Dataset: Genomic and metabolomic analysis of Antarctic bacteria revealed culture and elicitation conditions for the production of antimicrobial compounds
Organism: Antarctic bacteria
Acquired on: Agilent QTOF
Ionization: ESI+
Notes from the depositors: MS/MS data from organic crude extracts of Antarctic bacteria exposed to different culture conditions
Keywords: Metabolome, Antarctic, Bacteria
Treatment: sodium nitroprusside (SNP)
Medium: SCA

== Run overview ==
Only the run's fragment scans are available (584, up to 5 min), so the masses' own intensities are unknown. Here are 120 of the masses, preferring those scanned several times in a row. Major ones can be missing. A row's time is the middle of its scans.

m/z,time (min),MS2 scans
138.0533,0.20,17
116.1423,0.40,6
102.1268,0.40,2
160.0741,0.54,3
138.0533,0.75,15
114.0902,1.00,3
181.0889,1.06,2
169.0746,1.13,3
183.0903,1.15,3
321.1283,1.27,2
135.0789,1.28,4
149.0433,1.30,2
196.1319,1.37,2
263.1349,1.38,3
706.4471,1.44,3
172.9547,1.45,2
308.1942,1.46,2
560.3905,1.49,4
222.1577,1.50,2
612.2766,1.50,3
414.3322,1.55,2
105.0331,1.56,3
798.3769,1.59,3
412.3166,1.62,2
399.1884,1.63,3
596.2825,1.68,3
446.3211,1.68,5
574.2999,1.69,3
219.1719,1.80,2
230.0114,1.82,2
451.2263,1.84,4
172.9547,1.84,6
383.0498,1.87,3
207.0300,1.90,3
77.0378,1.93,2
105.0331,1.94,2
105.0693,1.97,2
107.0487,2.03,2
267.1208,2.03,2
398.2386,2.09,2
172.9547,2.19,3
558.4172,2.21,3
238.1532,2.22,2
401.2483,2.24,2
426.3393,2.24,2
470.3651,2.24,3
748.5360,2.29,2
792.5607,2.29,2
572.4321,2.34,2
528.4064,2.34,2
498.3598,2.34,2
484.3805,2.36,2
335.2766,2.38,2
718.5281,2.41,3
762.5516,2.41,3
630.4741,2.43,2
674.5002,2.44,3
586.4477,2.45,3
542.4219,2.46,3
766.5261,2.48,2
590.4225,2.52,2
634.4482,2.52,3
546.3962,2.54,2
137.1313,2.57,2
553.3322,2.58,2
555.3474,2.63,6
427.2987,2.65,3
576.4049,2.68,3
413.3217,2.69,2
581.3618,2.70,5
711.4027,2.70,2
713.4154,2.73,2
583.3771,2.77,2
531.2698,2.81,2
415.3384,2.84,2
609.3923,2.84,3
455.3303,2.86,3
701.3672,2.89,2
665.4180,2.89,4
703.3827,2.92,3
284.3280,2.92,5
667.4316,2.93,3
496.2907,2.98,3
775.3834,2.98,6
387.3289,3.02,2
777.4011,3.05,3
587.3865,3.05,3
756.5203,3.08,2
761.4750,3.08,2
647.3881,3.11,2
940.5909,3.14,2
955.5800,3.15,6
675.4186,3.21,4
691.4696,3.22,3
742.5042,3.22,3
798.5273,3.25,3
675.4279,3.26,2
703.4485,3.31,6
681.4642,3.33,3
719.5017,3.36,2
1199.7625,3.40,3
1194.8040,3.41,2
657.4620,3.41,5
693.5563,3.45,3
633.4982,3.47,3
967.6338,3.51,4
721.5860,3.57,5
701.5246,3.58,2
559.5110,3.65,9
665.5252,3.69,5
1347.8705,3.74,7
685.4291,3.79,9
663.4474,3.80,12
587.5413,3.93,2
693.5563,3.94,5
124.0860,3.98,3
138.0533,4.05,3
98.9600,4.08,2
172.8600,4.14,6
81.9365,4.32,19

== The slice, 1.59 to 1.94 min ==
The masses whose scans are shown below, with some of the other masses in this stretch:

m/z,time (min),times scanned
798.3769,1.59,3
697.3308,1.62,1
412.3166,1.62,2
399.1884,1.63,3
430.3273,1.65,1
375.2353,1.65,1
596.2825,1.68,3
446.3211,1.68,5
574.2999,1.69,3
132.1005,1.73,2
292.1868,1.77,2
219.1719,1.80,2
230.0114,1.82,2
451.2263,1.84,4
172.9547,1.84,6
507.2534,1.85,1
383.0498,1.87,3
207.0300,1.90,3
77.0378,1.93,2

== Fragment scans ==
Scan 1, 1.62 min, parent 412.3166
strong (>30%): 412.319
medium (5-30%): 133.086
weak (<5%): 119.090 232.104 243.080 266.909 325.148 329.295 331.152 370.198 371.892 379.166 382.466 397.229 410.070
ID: Ion formula probably C27H42NO2+. A better scan would help confirm this.

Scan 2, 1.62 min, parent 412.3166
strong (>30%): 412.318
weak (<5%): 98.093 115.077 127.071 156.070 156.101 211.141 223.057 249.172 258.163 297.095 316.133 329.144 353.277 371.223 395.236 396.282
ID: Ion formula probably C27H42NO2+. A better scan would help confirm this.

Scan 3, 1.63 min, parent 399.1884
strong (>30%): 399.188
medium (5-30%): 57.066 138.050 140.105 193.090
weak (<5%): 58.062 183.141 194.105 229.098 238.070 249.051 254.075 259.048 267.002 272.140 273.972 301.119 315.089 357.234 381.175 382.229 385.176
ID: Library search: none. No confident formula. Mass differences fit H2O to 381.175.

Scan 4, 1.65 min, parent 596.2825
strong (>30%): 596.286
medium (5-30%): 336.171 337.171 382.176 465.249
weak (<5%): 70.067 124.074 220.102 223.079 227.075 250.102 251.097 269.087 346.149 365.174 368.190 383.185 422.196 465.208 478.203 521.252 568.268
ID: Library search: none. Tentative formulas, best first: C33H42NO9+ 0.18. Mass differences fit C2H5NO2 to 521.252.

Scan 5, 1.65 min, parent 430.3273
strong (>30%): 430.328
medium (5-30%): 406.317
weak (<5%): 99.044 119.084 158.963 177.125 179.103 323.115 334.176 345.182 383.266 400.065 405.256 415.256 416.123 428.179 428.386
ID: Ion formula probably C27H44NO3+. A better scan would help confirm this.

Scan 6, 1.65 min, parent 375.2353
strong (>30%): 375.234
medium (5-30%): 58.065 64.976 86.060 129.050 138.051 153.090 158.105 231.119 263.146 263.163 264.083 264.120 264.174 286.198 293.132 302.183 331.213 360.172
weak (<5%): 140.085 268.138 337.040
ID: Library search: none. No confident formula. Small ions: 86.060 C4H8NO+, 58.065 C3H8N+.

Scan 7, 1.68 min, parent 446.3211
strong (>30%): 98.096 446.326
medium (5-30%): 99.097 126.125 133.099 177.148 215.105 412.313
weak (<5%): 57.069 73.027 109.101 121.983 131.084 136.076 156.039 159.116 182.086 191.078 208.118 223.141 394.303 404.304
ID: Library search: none. No confident formula. Small ions: 109.101 C8H13+, 98.096 C6H12N+, 73.027 C3H5O2+, 57.069 C4H9+.

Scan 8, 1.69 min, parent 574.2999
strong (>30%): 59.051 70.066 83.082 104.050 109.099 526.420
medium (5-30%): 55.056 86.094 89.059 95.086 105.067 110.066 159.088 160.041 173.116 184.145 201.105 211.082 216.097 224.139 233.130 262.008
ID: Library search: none. No confident formula. Small ions: 95.086 C7H11+, 89.059 C4H9O2+, 70.066 C4H8N+, 55.056 C4H7+. Commonly read as 89.059 (polyethylene glycol unit), 70.066 (proline immonium), though other structures fit.

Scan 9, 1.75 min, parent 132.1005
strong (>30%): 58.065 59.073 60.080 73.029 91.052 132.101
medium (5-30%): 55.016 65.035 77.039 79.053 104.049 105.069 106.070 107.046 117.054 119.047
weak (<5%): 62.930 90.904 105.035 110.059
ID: Ion C6H14NO2+, likely [M+H]+ of C6H13NO2; structure open. A better scan would help confirm this.
Peaks:
- 55.016 C3H3O+
- 58.065 C3H8N+ (loss of C3H6O2)
- 60.080 C3H10N+ (loss of C3H4O2)
- 73.029 C3H5O2+ (loss of C3H9N)
- 79.053 C6H7+ (loss of 2 H2O + NH3)
- 132.101 precursor

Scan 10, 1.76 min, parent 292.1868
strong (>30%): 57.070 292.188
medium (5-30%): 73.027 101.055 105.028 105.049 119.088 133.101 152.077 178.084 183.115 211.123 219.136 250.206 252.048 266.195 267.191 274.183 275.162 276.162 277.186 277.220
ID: Ion formula probably C17H26NO3+. A better scan would help confirm this.

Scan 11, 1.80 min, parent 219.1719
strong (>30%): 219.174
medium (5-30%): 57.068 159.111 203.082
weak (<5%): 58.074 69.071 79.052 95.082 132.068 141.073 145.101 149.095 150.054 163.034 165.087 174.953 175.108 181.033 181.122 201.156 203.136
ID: The ion is C15H23O+. A better scan would help confirm this.

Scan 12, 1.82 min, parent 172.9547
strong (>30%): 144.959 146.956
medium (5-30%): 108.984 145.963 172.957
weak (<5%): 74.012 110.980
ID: Ion formula probably C7H3Cl2O+. May be an in-source fragment.
Peaks:
- 144.959 C6H3Cl2+ (loss of CO)

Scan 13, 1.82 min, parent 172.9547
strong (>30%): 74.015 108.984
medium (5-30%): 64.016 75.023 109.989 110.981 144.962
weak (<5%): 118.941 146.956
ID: Ion formula probably C7H3Cl2O+.
Chance of each structure for C7H4Cl2O2 [M+H-H2O]+:
- 27% 2,6-dichlorobenzoic acid, O=C(O)c1c(Cl)cccc1Cl
- 73% none of these

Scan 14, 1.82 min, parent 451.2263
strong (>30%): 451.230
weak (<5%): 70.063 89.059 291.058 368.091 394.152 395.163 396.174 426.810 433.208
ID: Ion C22H36NaO8+, likely [M+Na]+ of C22H36O8; structure open. This ion alone may not settle the call.
Peaks:
- 89.059 C4H9O2+
- 395.163 C18H28NaO8+ (loss of C4H8)
- 451.230 precursor

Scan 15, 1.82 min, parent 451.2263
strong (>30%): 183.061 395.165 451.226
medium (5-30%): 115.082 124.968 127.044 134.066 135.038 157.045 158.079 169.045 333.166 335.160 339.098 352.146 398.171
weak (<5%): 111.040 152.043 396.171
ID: Ion C22H36NaO8+, likely [M+Na]+ of C22H36O8; structure open. This ion alone may not settle the call.
Peaks:
- 111.040 C4H8NaO2+
- 169.045 C6H10NaO4+
- 183.061 C7H12NaO4+
- 395.165 C18H28NaO8+ (loss of C4H8)
- 451.226 precursor

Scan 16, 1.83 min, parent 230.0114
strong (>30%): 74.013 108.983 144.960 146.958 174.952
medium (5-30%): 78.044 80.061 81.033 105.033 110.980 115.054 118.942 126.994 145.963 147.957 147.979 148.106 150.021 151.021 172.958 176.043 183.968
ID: Ion formula probably C10H10Cl2NO+. Class: Benzene and substituted derivatives.
Peaks:
- 81.033 C5H5O+ (loss of C5H5Cl2N)
- 105.033 C7H5O+ (loss of C3H5Cl2N)
- 115.054 C9H7+ (loss of CH3Cl2NO)
- 126.994 C6H4ClO+ (loss of C4H6ClN)
- 144.960 C6H3Cl2+ (loss of C4H7NO)

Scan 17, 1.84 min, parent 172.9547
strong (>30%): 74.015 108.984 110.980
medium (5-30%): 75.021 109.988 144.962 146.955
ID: Ion formula probably C7H3Cl2O+.
Chance of each structure for C7H4Cl2O2 [M+H-H2O]+:
- 27% 2,6-dichlorobenzoic acid, O=C(O)c1c(Cl)cccc1Cl
- 73% none of these

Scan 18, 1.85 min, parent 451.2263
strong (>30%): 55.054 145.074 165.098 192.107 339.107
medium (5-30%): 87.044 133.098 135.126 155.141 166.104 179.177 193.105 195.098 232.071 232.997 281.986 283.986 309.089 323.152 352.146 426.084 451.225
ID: The ion is C22H36NaO8+. This ion alone may not settle the call.

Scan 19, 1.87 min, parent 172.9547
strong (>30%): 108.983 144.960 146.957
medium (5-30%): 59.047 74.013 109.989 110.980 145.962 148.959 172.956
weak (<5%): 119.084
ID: Ion formula probably C7H3Cl2O+. May be an in-source fragment.
Peaks:
- 144.960 C6H3Cl2+ (loss of CO)
- 172.956 precursor

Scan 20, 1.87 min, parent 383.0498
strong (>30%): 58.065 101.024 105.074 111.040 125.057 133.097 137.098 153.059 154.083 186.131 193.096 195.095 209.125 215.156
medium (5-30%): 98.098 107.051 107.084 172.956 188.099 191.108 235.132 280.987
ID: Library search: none. No confident formula. Small ions: 98.098 C6H12N+, 58.065 C3H8N+.

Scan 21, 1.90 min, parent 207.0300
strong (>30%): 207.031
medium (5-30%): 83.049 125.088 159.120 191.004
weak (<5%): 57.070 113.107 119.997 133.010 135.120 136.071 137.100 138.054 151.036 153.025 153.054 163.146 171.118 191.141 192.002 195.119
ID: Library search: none. No confident formula.

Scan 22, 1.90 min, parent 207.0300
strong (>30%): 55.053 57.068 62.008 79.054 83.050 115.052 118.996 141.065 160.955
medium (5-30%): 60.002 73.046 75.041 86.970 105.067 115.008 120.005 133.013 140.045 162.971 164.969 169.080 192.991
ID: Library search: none. No confident formula. Small ions: 79.054 C6H7+, 55.053 C4H7+.

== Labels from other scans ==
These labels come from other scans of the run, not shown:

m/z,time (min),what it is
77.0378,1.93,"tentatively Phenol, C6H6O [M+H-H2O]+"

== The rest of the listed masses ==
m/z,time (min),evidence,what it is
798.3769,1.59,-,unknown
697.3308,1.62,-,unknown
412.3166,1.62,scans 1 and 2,tentatively C27H42NO2+
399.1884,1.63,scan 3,unknown
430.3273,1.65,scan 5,tentatively C27H44NO3+
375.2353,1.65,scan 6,unknown
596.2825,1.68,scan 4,unknown
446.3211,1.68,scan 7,unknown
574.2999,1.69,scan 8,unknown
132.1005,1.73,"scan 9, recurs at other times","probably C6H13NO2 [M+H]+ (perhaps background, or a peak's tail)"
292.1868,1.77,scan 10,tentatively C17H26NO3+
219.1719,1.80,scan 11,probably C15H23O+
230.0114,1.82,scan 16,tentatively C10H10Cl2NO+
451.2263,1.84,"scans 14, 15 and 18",probably C22H36O8 [M+Na]+
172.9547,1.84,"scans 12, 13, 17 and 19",tentatively C7H3Cl2O+
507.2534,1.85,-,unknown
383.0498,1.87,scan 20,unknown
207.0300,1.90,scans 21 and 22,unknown